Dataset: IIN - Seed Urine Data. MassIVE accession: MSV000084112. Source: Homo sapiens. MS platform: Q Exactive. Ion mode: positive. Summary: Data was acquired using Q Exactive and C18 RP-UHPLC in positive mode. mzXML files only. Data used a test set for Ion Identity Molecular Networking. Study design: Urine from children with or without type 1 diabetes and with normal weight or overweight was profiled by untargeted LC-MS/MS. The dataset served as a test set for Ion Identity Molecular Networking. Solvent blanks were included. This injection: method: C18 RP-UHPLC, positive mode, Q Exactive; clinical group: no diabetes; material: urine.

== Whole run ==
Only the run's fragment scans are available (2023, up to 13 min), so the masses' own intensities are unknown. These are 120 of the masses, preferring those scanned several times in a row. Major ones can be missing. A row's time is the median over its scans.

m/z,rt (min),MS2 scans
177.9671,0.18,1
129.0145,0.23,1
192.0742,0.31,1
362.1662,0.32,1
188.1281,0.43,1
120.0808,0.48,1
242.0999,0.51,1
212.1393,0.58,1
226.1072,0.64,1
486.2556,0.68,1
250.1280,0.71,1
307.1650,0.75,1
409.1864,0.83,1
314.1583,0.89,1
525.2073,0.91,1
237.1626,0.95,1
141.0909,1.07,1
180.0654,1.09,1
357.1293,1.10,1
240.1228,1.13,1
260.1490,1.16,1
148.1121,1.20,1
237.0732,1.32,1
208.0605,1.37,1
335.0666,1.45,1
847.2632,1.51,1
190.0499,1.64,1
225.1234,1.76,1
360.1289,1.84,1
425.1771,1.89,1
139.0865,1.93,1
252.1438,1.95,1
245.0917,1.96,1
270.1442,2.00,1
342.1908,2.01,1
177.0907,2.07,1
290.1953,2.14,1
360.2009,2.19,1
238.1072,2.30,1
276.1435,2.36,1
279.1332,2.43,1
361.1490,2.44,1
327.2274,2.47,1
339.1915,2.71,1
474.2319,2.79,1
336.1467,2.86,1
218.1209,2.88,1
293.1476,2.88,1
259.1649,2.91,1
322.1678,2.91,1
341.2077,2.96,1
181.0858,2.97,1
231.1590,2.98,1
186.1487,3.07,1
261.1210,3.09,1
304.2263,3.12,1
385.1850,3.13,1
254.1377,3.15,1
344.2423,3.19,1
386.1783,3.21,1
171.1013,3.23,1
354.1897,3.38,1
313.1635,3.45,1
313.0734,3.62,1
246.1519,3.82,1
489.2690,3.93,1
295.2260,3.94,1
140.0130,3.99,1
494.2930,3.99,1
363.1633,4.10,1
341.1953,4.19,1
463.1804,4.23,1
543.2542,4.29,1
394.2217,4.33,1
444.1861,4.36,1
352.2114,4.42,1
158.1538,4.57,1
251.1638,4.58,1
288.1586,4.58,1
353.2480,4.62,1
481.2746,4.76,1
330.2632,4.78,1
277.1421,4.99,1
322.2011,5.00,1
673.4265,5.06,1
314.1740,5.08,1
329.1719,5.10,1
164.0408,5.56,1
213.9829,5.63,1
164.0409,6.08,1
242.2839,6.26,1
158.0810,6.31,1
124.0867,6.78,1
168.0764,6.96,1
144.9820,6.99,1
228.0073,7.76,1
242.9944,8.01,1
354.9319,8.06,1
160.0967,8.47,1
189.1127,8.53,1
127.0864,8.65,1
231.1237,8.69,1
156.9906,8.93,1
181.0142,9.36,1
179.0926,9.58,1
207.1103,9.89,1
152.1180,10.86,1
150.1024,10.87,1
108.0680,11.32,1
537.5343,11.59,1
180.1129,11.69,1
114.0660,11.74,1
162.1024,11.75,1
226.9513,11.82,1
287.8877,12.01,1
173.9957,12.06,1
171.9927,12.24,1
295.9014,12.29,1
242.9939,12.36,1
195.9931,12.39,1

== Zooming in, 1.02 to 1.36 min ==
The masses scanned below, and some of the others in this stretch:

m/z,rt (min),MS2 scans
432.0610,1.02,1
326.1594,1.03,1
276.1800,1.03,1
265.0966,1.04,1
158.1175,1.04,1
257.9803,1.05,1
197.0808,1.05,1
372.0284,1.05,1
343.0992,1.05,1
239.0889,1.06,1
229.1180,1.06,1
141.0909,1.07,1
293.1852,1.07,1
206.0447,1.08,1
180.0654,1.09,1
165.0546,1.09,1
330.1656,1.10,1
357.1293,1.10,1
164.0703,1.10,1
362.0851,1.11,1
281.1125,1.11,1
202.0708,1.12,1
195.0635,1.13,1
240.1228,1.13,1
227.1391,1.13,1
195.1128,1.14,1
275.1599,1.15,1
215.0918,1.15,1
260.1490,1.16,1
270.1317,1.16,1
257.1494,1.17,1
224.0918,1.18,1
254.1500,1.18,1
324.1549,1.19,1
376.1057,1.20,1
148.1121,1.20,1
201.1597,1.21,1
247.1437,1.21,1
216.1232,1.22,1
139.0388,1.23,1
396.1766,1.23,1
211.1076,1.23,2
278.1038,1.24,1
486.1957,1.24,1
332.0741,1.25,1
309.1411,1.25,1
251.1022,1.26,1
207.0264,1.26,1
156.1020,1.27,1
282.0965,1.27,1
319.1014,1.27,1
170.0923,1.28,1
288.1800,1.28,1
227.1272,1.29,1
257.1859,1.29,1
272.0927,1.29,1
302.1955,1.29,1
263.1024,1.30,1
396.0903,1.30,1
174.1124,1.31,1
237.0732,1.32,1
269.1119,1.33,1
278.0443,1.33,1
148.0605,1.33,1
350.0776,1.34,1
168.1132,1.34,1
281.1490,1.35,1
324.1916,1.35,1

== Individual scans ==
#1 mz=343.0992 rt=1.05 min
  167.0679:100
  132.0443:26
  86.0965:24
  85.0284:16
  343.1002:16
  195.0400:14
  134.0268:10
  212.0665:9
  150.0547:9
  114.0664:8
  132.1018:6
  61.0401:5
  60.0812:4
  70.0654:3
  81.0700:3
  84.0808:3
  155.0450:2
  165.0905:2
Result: Mass differences fit C6H8O6 to 167.0679. By mass alone: 86.0965 C5H12N+, 85.0284 C4H5O2+. Often a marker: 86.0965 (leucine or isoleucine immonium), 85.0284 (the acylcarnitine marker); isomers are possible.

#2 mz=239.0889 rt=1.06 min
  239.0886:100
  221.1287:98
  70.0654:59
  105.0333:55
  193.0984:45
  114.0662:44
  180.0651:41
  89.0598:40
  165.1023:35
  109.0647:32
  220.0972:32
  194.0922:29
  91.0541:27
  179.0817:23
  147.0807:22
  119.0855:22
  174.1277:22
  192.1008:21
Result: By mass alone: 165.1023 C9H13N2O+, 114.0662 C4H8N3O+, 89.0598 C4H9O2+, 70.0654 C4H8N+. Often a marker: 89.0598 (polyethylene glycol unit), 70.0654 (proline immonium); isomers are possible.

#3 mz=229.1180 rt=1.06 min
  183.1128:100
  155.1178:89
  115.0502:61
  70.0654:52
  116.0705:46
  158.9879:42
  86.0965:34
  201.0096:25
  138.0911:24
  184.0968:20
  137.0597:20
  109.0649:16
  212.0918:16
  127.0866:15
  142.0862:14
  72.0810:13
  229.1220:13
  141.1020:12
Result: C10H17N2O4+; most likely C10H16N2O4 as [M+H]+. No structure assigned. Estimated probability 0.90. Likely class: Carboxylic acids and derivatives.
Assigned peaks: 212.0918: C10H14NO4+ (loss of NH3) | 184.0968: C9H14NO3+ (loss of CH3NO) | 183.1128: C9H15N2O2+ (loss of CH2O2) | 155.1178: C8H15N2O+ (loss of C2H2O3) | 142.0862: C7H12NO2+ (loss of C3H5NO2) | 141.1020: C7H13N2O+ (loss of C3H4O3) | 138.0911: C8H12NO+ (loss of C2H5NO3) | 137.0597: C8H9O2+ (loss of C2H8N2O2) | 127.0866: C6H11N2O+ | 116.0705: C5H10NO2+ | 115.0502: C4H7N2O2+ | 109.0649: C7H9O+ | 86.0965: C5H12N+ | 72.0810: C4H10N+ | 70.0654: C4H8N+

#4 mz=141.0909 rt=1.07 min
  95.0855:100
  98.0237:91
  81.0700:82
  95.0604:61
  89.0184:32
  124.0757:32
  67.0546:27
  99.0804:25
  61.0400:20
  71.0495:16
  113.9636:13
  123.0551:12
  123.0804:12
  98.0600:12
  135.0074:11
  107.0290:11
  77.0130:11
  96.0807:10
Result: C8H13O2+; most likely C8H12O2 as [M+H]+. No structure assigned.

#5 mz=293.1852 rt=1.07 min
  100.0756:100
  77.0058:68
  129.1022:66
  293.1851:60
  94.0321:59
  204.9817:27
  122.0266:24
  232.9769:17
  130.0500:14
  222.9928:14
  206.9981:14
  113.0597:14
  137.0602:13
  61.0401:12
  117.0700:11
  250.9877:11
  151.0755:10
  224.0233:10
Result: C16H25N2O3+; most likely C16H24N2O3 as [M+H]+. No structure assigned. Estimated probability 0.86.
Assigned peaks: 293.1851: C16H25N2O3+ (precursor) | 151.0755: C9H11O2+ | 137.0602: C8H9O2+ | 130.0500: C5H8NO3+ | 129.1022: C6H13N2O+ | 117.0700: C9H9+ | 113.0597: C6H9O2+ | 100.0756: C5H10NO+

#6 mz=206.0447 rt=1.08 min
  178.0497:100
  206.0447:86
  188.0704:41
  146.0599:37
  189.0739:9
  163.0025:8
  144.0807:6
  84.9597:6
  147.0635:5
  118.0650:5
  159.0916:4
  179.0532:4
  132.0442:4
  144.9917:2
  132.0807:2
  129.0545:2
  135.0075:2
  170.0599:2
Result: [M+H]+ of C10H7NO4, probably xanthurenic acid, O=C(O)c1cc(O)c2cccc(O)c2n1. Estimated probability 0.75. Likely class: Quinolines and derivatives.
Assigned peaks: 206.0447: C10H8NO4+ (precursor) | 178.0497: C9H8NO3+ (loss of CO) | 118.0650: C8H8N+ (loss of C2O4)
Structure candidates for C10H7NO4 [M+H]+, most likely first: xanthurenic acid, O=C(O)c1cc(O)c2cccc(O)c2n1 (0.75) | not listed (0.25)

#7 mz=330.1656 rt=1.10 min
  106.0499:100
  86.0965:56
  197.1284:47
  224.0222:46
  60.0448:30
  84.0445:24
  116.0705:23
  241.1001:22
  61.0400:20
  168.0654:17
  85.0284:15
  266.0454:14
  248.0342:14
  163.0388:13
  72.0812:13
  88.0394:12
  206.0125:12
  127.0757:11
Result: C14H24N3O6+; most likely C14H23N3O6 as [M+H]+. No structure assigned. Estimated probability 0.72.
Assigned peaks: 197.1284: C10H17N2O2+ | 168.0654: C8H10NO3+ | 163.0388: C9H7O3+ | 127.0757: C7H11O2+ | 116.0705: C5H10NO2+ | 106.0499: C3H8NO3+ | 88.0394: C3H6NO2+ | 86.0965: C5H12N+ | 85.0284: C4H5O2+ | 84.0445: C4H6NO+ | 72.0812: C4H10N+ | 60.0448: C2H6NO+

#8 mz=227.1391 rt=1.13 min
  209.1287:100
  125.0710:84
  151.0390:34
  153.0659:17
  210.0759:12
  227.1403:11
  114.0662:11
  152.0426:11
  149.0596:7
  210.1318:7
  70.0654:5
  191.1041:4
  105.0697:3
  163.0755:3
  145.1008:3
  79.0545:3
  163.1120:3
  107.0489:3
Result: C11H19N2O3+; most likely C11H18N2O3 as [M+H]+. No structure assigned. Estimated probability 0.92.
Assigned peaks: 227.1403: C11H19N2O3+ (precursor) | 209.1287: C11H17N2O2+ (loss of H2O) | 153.0659: C7H9N2O2+ (loss of C4H10O) | 149.0596: C9H9O2+ | 125.0710: C6H9N2O+ | 70.0654: C4H8N+
Structure candidates for C11H18N2O3 [M+H]+, most likely first: cyclo(2-Hydroxy-Pro-Leu), CC(C)CC1NC(=O)C2(O)CCCN2C1=O (0.07) | Cyclo-(L-Pro-4-OH-Leu), CC(C)(O)CC1NC(=O)C2CCCN2C1=O (0.06) | not listed (0.87)

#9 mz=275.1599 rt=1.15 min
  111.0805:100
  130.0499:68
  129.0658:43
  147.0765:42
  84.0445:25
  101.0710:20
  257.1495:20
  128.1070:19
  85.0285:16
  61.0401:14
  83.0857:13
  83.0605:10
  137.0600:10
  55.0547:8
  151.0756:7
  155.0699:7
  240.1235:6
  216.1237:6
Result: C12H23N2O5+; most likely C12H22N2O5 as [M+H]+. No structure assigned. Estimated probability 0.99. Likely class: Carboxylic acids and derivatives.
Assigned peaks: 257.1495: C12H21N2O4+ (loss of H2O) | 240.1235: C12H18NO4+ (loss of H2O + NH3) | 216.1237: C10H18NO4+ (loss of C2H5NO) | 155.0699: C8H11O3+ | 151.0756: C9H11O2+ | 147.0765: C5H11N2O3+ | 137.0600: C8H9O2+ | 130.0499: C5H8NO3+ | 129.0658: C5H9N2O2+ | 128.1070: C7H14NO+ | 111.0805: C7H11O+ | 101.0710: C4H9N2O+ | 85.0285: C4H5O2+ | 84.0445: C4H6NO+ | 83.0857: C6H11+ | 83.0605: C4H7N2+ | 55.0547: C4H7+
Structure candidates for C12H22N2O5 [M+H]+, most likely first: N(2)-(3-hydroxy-3-methylhexanoyl)-glutamine, CCCC(C)(O)CC(=O)NC(CCC(N)=O)C(=O)O (0.06) | 5-amino-2-(3-hydroxyheptanoylamino)-5-oxopentanoic acid, CCCCC(O)CC(=O)NC(CCC(N)=O)C(=O)O (in silico) (0.04) | not listed (0.90)

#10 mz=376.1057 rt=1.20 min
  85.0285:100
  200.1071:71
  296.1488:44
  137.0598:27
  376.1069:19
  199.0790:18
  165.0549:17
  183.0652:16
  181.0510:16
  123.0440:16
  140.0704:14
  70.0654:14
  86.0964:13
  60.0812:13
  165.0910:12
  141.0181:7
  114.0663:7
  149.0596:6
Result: Tentative composition C15H22NO8S+. Estimated probability 0.70.
Assigned peaks: 376.1069: C15H22NO8S+ (precursor) | 296.1488: C15H22NO5+ (loss of SO3) | 200.1071: C13H14NO+ | 199.0790: C10H15O2S+ | 183.0652: C9H11O4+ | 165.0910: C10H13O2+ | 165.0549: C9H9O3+ | 149.0596: C9H9O2+ | 141.0181: C6H5O4+ | 140.0704: C7H10NO2+ | 137.0598: C8H9O2+ | 123.0440: C7H7O2+ | 86.0964: C5H12N+ | 85.0285: C4H5O2+ | 70.0654: C4H8N+ | 60.0812: C3H10N+
Structure candidates for C15H21NO8S [M+H]+, most likely first: C[N+](C)(C)CC(CC(=O)[O-])OC(=O)Cc1cccc(OS(=O)(=O)O)c1 (in silico) (0.07) | C[N+](C)(C)CC(CC(=O)[O-])OC(=O)Cc1ccc(OS(=O)(=O)O)cc1 (in silico) (0.04) | not listed (0.89)

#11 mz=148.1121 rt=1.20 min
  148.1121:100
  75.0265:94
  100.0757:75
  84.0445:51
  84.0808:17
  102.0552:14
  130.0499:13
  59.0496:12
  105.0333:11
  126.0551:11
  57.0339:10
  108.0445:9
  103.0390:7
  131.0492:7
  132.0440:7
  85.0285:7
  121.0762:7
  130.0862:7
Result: Tentative composition C10H14N+. Much of the strong signal is not assigned to this ion.

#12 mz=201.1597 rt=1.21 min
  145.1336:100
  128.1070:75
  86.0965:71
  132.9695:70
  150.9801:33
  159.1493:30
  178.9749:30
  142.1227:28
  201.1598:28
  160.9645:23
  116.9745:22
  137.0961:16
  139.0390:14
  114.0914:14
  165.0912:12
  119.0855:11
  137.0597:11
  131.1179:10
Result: C10H21N2O2+; most likely C10H20N2O2 as [M+H]+. No structure assigned. Estimated probability 0.93.
Assigned peaks: 201.1598: C10H21N2O2+ (precursor) | 159.1493: C8H19N2O+ (loss of C2H2O) | 145.1336: C7H17N2O+ (loss of C3H4O) | 142.1227: C8H16NO+ (loss of C2H5NO) | 137.0961: C9H13O+ | 131.1179: C6H15N2O+ (loss of C4H6O) | 128.1070: C7H14NO+ (loss of C3H7NO) | 119.0855: C9H11+ | 114.0914: C6H12NO+ (loss of C4H9NO) | 86.0965: C5H12N+

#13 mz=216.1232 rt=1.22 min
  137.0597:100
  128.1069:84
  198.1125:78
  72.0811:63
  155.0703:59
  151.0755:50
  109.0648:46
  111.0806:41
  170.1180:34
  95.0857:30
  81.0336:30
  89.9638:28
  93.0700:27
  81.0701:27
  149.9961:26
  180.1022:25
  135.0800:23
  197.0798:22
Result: The ion is C10H18NO4+. Estimated probability 1.00.
Assigned peaks: 198.1125: C10H16NO3+ (loss of H2O) | 180.1022: C10H14NO2+ (loss of 2 H2O) | 170.1180: C9H16NO2+ (loss of CH2O2) | 155.0703: C8H11O3+ (loss of C2H7NO) | 151.0755: C9H11O2+ | 137.0597: C8H9O2+ | 135.0800: C9H11O+ | 128.1069: C7H14NO+ (loss of C3H4O3) | 111.0806: C7H11O+ | 109.0648: C7H9O+ | 95.0857: C7H11+ | 93.0700: C7H9+ | 81.0701: C6H9+ | 81.0336: C5H5O+ | 72.0811: C4H10N+

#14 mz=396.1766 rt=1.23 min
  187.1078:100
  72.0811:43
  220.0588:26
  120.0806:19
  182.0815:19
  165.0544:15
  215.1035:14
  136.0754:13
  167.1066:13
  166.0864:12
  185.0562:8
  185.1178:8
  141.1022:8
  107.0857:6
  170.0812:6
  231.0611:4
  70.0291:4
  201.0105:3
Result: Tentatively Asp-Val-Tyr, CC(C)C(NC(=O)C(N)CC(=O)O)C(=O)NC(Cc1ccc(O)cc1)C(=O)O or a related isomer (C18H25N3O7, [M+H]+). Estimated probability 0.52.
Assigned peaks: 215.1035: C9H15N2O4+ | 187.1078: C8H15N2O3+ | 185.1178: C10H17O3+ | 185.0562: C7H9N2O4+ | 182.0815: C9H12NO3+ | 170.0812: C8H12NO3+ | 167.1066: C10H15O2+ | 166.0864: C9H12NO2+ | 165.0544: C9H9O3+ | 141.1022: C7H13N2O+ | 136.0754: C8H10NO+ | 120.0806: C8H10N+ | 107.0857: C8H11+ | 72.0811: C4H10N+
Structure candidates for C18H25N3O7 [M+H]+, most likely first: Asp-Val-Tyr, CC(C)C(NC(=O)C(N)CC(=O)O)C(=O)NC(Cc1ccc(O)cc1)C(=O)O (0.40) | Val-Asp-Tyr, CC(C)C(N)C(=O)NC(CC(=O)O)C(=O)NC(Cc1ccc(O)cc1)C(=O)O (0.03) | not listed (0.57)

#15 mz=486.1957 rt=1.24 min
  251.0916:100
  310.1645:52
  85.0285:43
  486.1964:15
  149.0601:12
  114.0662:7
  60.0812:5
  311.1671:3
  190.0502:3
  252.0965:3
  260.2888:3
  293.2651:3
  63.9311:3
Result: C22H32NO11+; most likely C22H31NO11 as [M+H]+. No structure assigned. Estimated probability 0.92.
Assigned peaks: 486.1964: C22H32NO11+ (precursor) | 310.1645: C16H24NO5+ | 251.0916: C13H15O5+ | 149.0601: C9H9O2+ | 85.0285: C4H5O2+ | 60.0812: C3H10N+
Structure candidates for C22H31NO11 [M+H]+, most likely first: C[N+](C)(C)CC(CC(=O)[O-])OC(=O)CCc1cccc(OC2OC(C(=O)O)C(O)C(O)C2O)c1 (in silico) (0.15) | C[N+](C)(C)CC(CC(=O)[O-])OC(=O)CCc1ccccc1OC1OC(C(=O)O)C(O)C(O)C1O (in silico) (0.04) | not listed (0.81)

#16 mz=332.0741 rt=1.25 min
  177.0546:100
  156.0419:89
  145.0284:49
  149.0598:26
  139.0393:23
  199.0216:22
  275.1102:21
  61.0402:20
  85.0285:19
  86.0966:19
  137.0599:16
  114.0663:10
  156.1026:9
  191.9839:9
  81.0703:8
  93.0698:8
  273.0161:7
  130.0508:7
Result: Tentative composition C14H15NNaO7+. This ion alone may not settle the call. Estimated probability 0.58.
Assigned peaks: 199.0216: C6H8NaO6+ | 177.0546: C10H9O3+ | 156.0419: C8H7NNaO+ | 149.0598: C9H9O2+ | 145.0284: C9H5O2+ | 139.0393: C7H7O3+ | 137.0599: C8H9O2+ | 130.0508: C5H8NO3+ | 93.0698: C7H9+ | 85.0285: C4H5O2+ | 81.0703: C6H9+

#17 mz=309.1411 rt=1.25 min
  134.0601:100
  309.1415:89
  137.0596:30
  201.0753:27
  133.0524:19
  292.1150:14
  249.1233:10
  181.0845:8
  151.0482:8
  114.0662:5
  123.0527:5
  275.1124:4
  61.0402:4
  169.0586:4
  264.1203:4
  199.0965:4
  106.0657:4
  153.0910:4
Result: Tentative composition C13H22N2NaO5+. Estimated probability 0.58.
Assigned peaks: 309.1415: C13H22N2NaO5+ (precursor) | 292.1150: C13H19NNaO5+ (loss of NH3) | 264.1203: C12H19NNaO4+ (loss of CH3NO) | 249.1233: C13H17N2O3+ | 201.0753: C9H13O5+ | 181.0845: C8H14NaO3+ | 169.0586: C5H10N2NaO3+ | 151.0482: C5H8N2NaO2+ | 137.0596: C8H9O2+ | 134.0601: C8H8NO+ | 133.0524: C8H7NO+• | 123.0527: C4H8N2NaO+

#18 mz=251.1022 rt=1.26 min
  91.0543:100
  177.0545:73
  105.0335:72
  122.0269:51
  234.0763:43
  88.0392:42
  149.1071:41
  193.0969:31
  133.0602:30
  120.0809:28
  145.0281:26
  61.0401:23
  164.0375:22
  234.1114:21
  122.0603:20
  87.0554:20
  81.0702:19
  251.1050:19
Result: Tentatively 4-amino-4-oxo-2-[(2-phenylacetyl)amino]butanoic acid, NC(=O)CC(NC(=O)Cc1ccccc1)C(=O)O or a related isomer (C12H14N2O4, [M+H]+). Estimated probability 0.51. Likely class: Carboxylic acids and derivatives.
Assigned peaks: 251.1050: C12H15N2O4+ (precursor) | 234.0763: C12H12NO4+ (loss of NH3) | 193.0969: C10H13N2O2+ (loss of C2H2O2) | 177.0545: C10H9O3+ (loss of C2H6N2O) | 149.1071: C9H13N2+ | 145.0281: C9H5O2+ | 133.0602: C4H9N2O3+ | 122.0603: C7H8NO+ | 120.0809: C8H10N+ | 105.0335: C7H5O+ | 91.0543: C7H7+ | 88.0392: C3H6NO2+ | 87.0554: C3H7N2O+ | 81.0702: C6H9+
Structure candidates for C12H14N2O4 [M+H]+, most likely first: 4-amino-4-oxo-2-[(2-phenylacetyl)amino]butanoic acid, NC(=O)CC(NC(=O)Cc1ccccc1)C(=O)O (0.41) | 2-amino-4-oxo-4-[(2-phenylacetyl)amino]butanoic acid, NC(CC(=O)NC(=O)Cc1ccccc1)C(=O)O (0.07) | not listed (0.52)

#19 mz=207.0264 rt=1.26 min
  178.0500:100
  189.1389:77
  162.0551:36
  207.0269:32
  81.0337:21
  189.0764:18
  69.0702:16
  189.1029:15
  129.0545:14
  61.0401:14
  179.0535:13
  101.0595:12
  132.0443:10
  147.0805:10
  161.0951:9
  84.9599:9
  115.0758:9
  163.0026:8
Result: The ion is C8H8NaO5+. This ion alone may not settle the call. Much of the strong signal is not assigned to this ion.

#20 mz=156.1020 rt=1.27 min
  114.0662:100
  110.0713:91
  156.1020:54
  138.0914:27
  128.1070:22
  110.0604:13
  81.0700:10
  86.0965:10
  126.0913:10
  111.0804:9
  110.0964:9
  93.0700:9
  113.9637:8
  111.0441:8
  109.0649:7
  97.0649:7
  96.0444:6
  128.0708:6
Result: The ion is C8H14NO2+.

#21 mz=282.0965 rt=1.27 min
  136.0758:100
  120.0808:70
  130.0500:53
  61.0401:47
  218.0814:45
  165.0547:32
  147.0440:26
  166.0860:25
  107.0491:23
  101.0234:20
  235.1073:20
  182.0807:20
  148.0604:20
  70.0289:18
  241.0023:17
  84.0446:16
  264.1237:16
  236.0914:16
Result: [M+H]+ of C13H15NO6, probably O=C(O)CCC(=O)NC(Cc1ccc(O)cc1)C(=O)O. Estimated probability 0.71.
Assigned peaks: 236.0914: C12H14NO4+ (loss of CH2O2) | 218.0814: C12H12NO3+ (loss of CH2O2 + H2O) | 182.0807: C9H12NO3+ (*NC(Cc1ccc(O)cc1)C(=O)O) | 166.0860: C9H12NO2+ | 165.0547: C9H9O3+ (*C(Cc1ccc(O)cc1)C(=O)O) | 148.0604: C5H10NO4+ | 147.0440: C9H7O2+ | 136.0758: C8H10NO+ tyrosine immonium | 130.0500: C5H8NO3+ | 120.0808: C8H10N+ phenylalanine immonium | 107.0491: C7H7O+ hydroxybenzyl | 101.0234: C4H5O3+ (*C(=O)CCC(=O)O) | 84.0446: C4H6NO+ | 70.0289: C3H4NO+
Structure candidates for C13H15NO6 [M+H]+, most likely first: O=C(O)CCC(=O)NC(Cc1ccc(O)cc1)C(=O)O (0.71) | not listed (0.29)

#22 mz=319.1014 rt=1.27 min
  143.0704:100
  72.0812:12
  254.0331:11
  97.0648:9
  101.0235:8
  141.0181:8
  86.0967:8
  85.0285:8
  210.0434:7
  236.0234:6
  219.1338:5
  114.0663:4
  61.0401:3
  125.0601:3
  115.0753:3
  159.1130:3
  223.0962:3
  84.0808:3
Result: Tentative composition C13H19O9+. Estimated probability 0.59.
Assigned peaks: 143.0704: C7H11O3+ | 141.0181: C6H5O4+ | 101.0235: C4H5O3+ | 97.0648: C6H9O+ | 85.0285: C4H5O2+

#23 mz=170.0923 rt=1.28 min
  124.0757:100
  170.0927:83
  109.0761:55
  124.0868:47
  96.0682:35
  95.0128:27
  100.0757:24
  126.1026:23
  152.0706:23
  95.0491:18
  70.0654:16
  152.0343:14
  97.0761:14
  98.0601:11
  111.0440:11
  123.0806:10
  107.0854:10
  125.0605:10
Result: C7H12N3O2+; most likely C7H11N3O2 as [M+H]+. No structure assigned. Estimated probability 0.95.
Assigned peaks: 170.0927: C7H12N3O2+ (precursor) | 126.1026: C6H12N3+ (loss of CO2) | 124.0868: C6H10N3+ (loss of CH2O2) | 111.0440: C6H7O2+ (loss of CH5N3) | 109.0761: C6H9N2+ (loss of CH3NO2) | 100.0757: C5H10NO+ (loss of C2H2N2O) | 98.0601: C5H8NO+ (loss of C2H4N2O) | 97.0761: C5H9N2+ (loss of C2H3NO2) | 95.0491: C6H7O+ (loss of CH5N3O) | 95.0128: C5H3O2+ (loss of C2H9N3) | 70.0654: C4H8N+
Structure candidates for C7H11N3O2 [M+H]+, most likely first: 3-methylhistidine, Cn1cncc1CC(N)C(=O)O (0.43) | 1-Methyl-L-histidine, Cn1cnc(CC(N)C(=O)O)c1 (0.11) | not listed (0.46)

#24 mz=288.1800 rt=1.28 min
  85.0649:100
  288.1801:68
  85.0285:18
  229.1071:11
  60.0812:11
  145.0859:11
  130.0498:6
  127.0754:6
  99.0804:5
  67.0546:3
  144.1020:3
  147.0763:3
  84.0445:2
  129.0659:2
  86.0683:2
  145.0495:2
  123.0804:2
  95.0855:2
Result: C14H26NO5+; most likely C14H25NO5 as [M+H]+. No structure assigned. Estimated probability 0.89.
Assigned peaks: 288.1801: C14H26NO5+ (precursor) | 229.1071: C11H17O5+ (loss of C3H9N) | 145.0859: C7H13O3+ | 130.0498: C5H8NO3+ | 127.0754: C7H11O2+ | 99.0804: C6H11O+ | 85.0649: C5H9O+ | 85.0285: C4H5O2+ | 60.0812: C3H10N+
Structure candidates for C14H25NO5 [M+H]+, most likely first: C[N+](C)(C)CC(CC(=O)[O-])OC(=O)CC1CCCCO1 (in silico) (0.09) | not listed (0.91)

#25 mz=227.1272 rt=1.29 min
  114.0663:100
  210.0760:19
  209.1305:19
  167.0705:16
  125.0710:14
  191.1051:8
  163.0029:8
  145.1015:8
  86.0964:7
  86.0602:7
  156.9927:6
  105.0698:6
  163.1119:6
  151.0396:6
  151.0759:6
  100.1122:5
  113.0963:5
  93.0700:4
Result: Tentative composition C12H19O4+. This spectrum alone may not be enough to confirm it.

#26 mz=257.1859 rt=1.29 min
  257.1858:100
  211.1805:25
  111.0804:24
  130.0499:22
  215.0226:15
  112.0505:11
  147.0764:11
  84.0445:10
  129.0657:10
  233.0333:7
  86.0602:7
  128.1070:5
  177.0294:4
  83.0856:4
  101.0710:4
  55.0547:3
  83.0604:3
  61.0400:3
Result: C13H25N2O3+; most likely C13H24N2O3 as [M+H]+. No structure assigned. Estimated probability 0.79. Likely class: Carboxylic acids and derivatives.
Assigned peaks: 257.1858: C13H25N2O3+ (precursor) | 211.1805: C12H23N2O+ (loss of CH2O2) | 147.0764: C5H11N2O3+ | 130.0499: C5H8NO3+ | 129.0657: C5H9N2O2+ | 128.1070: C7H14NO+ | 111.0804: C7H11O+ | 101.0710: C4H9N2O+ | 86.0602: C4H8NO+ | 84.0445: C4H6NO+ | 83.0856: C6H11+ | 83.0604: C4H7N2+ | 55.0547: C4H7+
Structure candidates for C13H24N2O3 [M+H]+, most likely first: 2-amino-6-(cyclohexanecarbonylamino)hexanoic acid, NC(CCCCNC(=O)C1CCCCC1)C(=O)O (0.15) | CCCCC=CC(=O)NC(CCCCN)C(=O)O (in silico) (0.10) | not listed (0.75)

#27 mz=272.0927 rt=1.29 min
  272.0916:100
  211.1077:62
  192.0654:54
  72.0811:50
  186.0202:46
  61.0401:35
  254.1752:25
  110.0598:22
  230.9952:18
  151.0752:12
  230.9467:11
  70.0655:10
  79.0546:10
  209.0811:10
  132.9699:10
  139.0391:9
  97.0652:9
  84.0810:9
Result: C10H19NNaO4S+; most likely C10H19NO4S as [M+Na]+. No structure assigned. Estimated probability 0.86. Likely class: Carboxylic acids and derivatives. This scan alone may not settle the call.
Assigned peaks: 272.0916: C10H19NNaO4S+ (precursor) | 186.0202: C5H9NNaO3S+ (loss of C5H10O) | 151.0752: C9H11O2+ | 139.0391: C7H7O3+ | 110.0598: C6H8NO+ | 97.0652: C6H9O+ | 84.0810: C5H10N+ | 79.0546: C6H7+ | 72.0811: C4H10N+ | 70.0655: C4H8N+
Structure candidates for C10H19NO4S [M+Na]+, most likely first: N-acetylfelinine*, CC(=O)NC(CSC(C)(C)CCO)C(=O)O (0.28) | CCCCC(O)SCC(NC(C)=O)C(=O)O (in silico) (0.03) | not listed (0.69)

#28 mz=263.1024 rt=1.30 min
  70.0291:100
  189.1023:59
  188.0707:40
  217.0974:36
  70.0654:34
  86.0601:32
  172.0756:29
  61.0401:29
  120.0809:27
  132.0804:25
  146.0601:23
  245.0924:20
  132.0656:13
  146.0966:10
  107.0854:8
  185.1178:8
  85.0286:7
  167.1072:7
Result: C13H15N2O4+; most likely C13H14N2O4 as [M+H]+. No structure assigned. This scan alone may not settle the call. Estimated probability 0.89.
Assigned peaks: 245.0924: C13H13N2O3+ (loss of H2O) | 217.0974: C12H13N2O2+ (loss of CH2O2) | 189.1023: C11H13N2O+ (loss of C2H2O3) | 188.0707: C11H10NO2+ (loss of C2H5NO2) | 172.0756: C11H10NO+ (loss of C2H5NO3) | 167.1072: C10H15O2+ (loss of C3N2O2) | 146.0966: C10H12N+ | 146.0601: C9H8NO+ | 132.0804: C9H10N+ | 132.0656: C5H10NO3+ | 120.0809: C8H10N+ | 107.0854: C8H11+ | 86.0601: C4H8NO+ | 85.0286: C4H5O2+ | 70.0654: C4H8N+ | 70.0291: C3H4NO+
Structure candidates for C13H14N2O4 [M+H]+, most likely first: O=C(O)CC1NC(=O)C(Cc2ccccc2)NC1=O (0.21) | 2-(3-amino-2,5-dioxopyrrolidin-1-yl)-3-phenylpropanoic acid, NC1CC(=O)N(C(Cc2ccccc2)C(=O)O)C1=O (0.04) | 6-amino-3-benzyl-1,4-oxazocane-2,5,8-trione, NC1CC(=O)OC(=O)C(Cc2ccccc2)NC1=O (0.04) | 5-benzyl-1-methyl-3,6-dioxopiperazine-2-carboxylic acid, CN1C(=O)C(Cc2ccccc2)NC(=O)C1C(=O)O (0.03) | not listed (0.68)

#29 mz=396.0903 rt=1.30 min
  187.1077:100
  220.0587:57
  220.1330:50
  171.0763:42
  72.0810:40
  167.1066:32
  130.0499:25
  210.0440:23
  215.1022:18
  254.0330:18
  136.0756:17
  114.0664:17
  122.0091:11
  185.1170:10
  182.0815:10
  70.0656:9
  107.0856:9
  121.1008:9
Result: Tentative composition C15H19NNaO10+. This ion alone may not settle the call. Estimated probability 0.68.
Assigned peaks: 220.0587: C9H11NNaO4+ | 185.1170: C10H17O3+ | 182.0815: C9H12NO3+ | 167.1066: C10H15O2+ | 136.0756: C8H10NO+ | 130.0499: C5H8NO3+ | 122.0091: C2H4NO5+ | 121.1008: C9H13+ | 107.0856: C8H11+ | 72.0810: C4H10N+ | 70.0656: C4H8N+

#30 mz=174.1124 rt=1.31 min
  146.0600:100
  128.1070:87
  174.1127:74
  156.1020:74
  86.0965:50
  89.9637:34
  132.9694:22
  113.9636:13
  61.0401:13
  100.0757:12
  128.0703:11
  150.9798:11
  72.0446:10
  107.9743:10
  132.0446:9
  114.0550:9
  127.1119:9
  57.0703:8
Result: C8H16NO3+; most likely C8H15NO3 as [M+H]+. No structure assigned. Estimated probability 0.91.
Assigned peaks: 174.1127: C8H16NO3+ (precursor) | 156.1020: C8H14NO2+ (loss of H2O) | 128.1070: C7H14NO+ (loss of CH2O2) | 128.0703: C6H10NO2+ (loss of C2H6O) | 114.0550: C5H8NO2+ (loss of C3H8O) | 100.0757: C5H10NO+ (loss of C3H6O2) | 86.0965: C5H12N+ (loss of C3H4O3) | 72.0446: C3H6NO+ | 57.0703: C4H9+
Structure candidates for C8H15NO3 [M+H]+, most likely first: N-acetyl-l-leucine, CC(=O)NC(CC(C)C)C(=O)O (0.09) | N-Acetyl-allo-isoleucine, CCC(C)C(NC(C)=O)C(=O)O (0.04) | N-acetyl-d-norleucine, CCCCC(NC(C)=O)C(=O)O (0.04) | not listed (0.83)

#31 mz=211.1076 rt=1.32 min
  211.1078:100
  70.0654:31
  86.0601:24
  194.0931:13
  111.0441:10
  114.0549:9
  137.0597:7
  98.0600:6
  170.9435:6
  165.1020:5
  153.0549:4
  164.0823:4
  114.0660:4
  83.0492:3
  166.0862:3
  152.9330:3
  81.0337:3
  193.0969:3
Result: C10H15N2O3+; most likely C10H14N2O3 as [M+H]+. No structure assigned. Estimated probability 0.89. Likely class: Carboxylic acids and derivatives.
Assigned peaks: 211.1078: C10H15N2O3+ (precursor) | 193.0969: C10H13N2O2+ (loss of H2O) | 166.0862: C9H12NO2+ (loss of CH3NO) | 165.1020: C9H13N2O+ (loss of CH2O2) | 153.0549: C8H9O3+ (loss of C2H6N2) | 137.0597: C8H9O2+ (loss of C2H6N2O) | 114.0549: C5H8NO2+ (loss of C5H7NO) | 111.0441: C6H7O2+ | 98.0600: C5H8NO+ | 86.0601: C4H8NO+ | 83.0492: C5H7O+ | 81.0337: C5H5O+ | 70.0654: C4H8N+
Structure candidates for C10H14N2O3 [M+H]+, most likely first: Cyclic-Pro-hyp, O=C1C2CC(O)CN2C(=O)C2CCCN12 (0.44) | Pelopurin A, O=C1C2CCCN2C(=O)C2(O)CCCN12 (0.09) | CC1C=CC(=O)N1C(=O)C1CC(O)CN1 (0.03) | not listed (0.44)

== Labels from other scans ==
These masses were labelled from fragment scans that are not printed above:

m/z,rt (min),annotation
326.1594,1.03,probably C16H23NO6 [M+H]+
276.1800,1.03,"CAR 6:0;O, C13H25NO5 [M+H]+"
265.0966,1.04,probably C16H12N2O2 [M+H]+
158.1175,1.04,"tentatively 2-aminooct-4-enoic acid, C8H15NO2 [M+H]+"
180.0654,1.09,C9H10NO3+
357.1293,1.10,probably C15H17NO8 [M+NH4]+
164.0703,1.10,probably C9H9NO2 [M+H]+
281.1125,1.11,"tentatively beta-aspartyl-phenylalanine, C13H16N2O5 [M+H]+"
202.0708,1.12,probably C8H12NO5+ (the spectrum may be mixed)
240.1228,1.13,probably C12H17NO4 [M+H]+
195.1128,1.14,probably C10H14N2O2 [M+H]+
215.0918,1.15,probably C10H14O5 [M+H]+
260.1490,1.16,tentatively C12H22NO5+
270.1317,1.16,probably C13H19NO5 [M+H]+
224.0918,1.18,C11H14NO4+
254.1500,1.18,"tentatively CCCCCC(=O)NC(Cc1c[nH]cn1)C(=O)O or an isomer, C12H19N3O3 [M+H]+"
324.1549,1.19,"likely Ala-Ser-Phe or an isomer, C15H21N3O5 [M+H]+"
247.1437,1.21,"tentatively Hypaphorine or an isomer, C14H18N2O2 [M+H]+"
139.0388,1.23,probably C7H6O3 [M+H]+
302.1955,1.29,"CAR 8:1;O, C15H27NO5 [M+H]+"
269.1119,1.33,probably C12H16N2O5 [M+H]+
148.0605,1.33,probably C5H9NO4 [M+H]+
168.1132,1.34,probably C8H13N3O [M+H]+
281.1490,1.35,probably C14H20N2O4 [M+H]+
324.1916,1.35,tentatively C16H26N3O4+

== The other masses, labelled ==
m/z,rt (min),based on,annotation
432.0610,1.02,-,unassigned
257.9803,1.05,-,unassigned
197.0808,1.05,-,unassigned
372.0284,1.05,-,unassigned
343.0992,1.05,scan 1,unassigned
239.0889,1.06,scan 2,unassigned
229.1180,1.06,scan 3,probably C10H16N2O4 [M+H]+
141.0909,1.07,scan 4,probably C8H12O2 [M+H]+
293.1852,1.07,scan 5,probably C16H24N2O3 [M+H]+
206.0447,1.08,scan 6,"likely xanthurenic acid, C10H7NO4 [M+H]+"
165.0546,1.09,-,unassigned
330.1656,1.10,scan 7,probably C14H23N3O6 [M+H]+
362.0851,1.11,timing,probably [M+Na]+ of the molecule that gives 357.1293 (C15H17NO8)
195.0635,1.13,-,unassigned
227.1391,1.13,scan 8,probably C11H18N2O3 [M+H]+
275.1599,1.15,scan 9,probably C12H22N2O5 [M+H]+
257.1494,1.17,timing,probably [M+H-H2O]+ of the molecule that gives 275.1599 (C12H22N2O5)
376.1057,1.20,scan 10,tentatively C15H22NO8S+
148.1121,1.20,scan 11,tentatively C10H14N+ (the spectrum may be mixed)
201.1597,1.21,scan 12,probably C10H20N2O2 [M+H]+
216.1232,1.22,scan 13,C10H18NO4+
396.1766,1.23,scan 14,"tentatively Asp-Val-Tyr or an isomer, C18H25N3O7 [M+H]+"
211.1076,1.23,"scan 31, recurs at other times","probably C10H14N2O3 [M+H]+ (perhaps background, or a peak's tail)"
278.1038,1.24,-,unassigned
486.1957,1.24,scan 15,probably C22H31NO11 [M+H]+
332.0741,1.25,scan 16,tentatively C14H15NNaO7+
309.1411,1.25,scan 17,tentatively C13H22N2NaO5+
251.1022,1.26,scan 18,"tentatively 4-amino-4-oxo-2-[(2-phenylacetyl)amino]butanoic acid or an isomer, C12H14N2O4 [M+H]+"
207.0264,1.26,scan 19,probably C8H8NaO5+ (the spectrum may be mixed)
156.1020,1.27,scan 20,probably C8H14NO2+
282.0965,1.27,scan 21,"likely O=C(O)CCC(=O)NC(Cc1ccc(O)cc1)C(=O)O, C13H15NO6 [M+H]+"
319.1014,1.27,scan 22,tentatively C13H19O9+
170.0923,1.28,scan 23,probably C7H11N3O2 [M+H]+
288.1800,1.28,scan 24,probably C14H25NO5 [M+H]+
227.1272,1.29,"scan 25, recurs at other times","tentatively C12H19O4+ (perhaps background, or a peak's tail)"
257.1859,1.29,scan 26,probably C13H24N2O3 [M+H]+
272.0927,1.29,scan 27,probably C10H19NO4S [M+Na]+
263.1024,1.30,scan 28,probably C13H14N2O4 [M+H]+
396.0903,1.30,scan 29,tentatively C15H19NNaO10+
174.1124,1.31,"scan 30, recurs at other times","probably C8H15NO3 [M+H]+ (perhaps background, or a peak's tail)"
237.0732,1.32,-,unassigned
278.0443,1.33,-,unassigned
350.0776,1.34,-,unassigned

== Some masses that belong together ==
- At 1.10 min, 2 masses probably come from one molecule, C15H17NO8: 357.1293 [M+NH4]+ and 362.0851 [M+Na]+.
- At 1.15 min, 2 masses probably come from one molecule, C12H22N2O5: 275.1599 [M+H]+ and 257.1494 [M+H-H2O]+.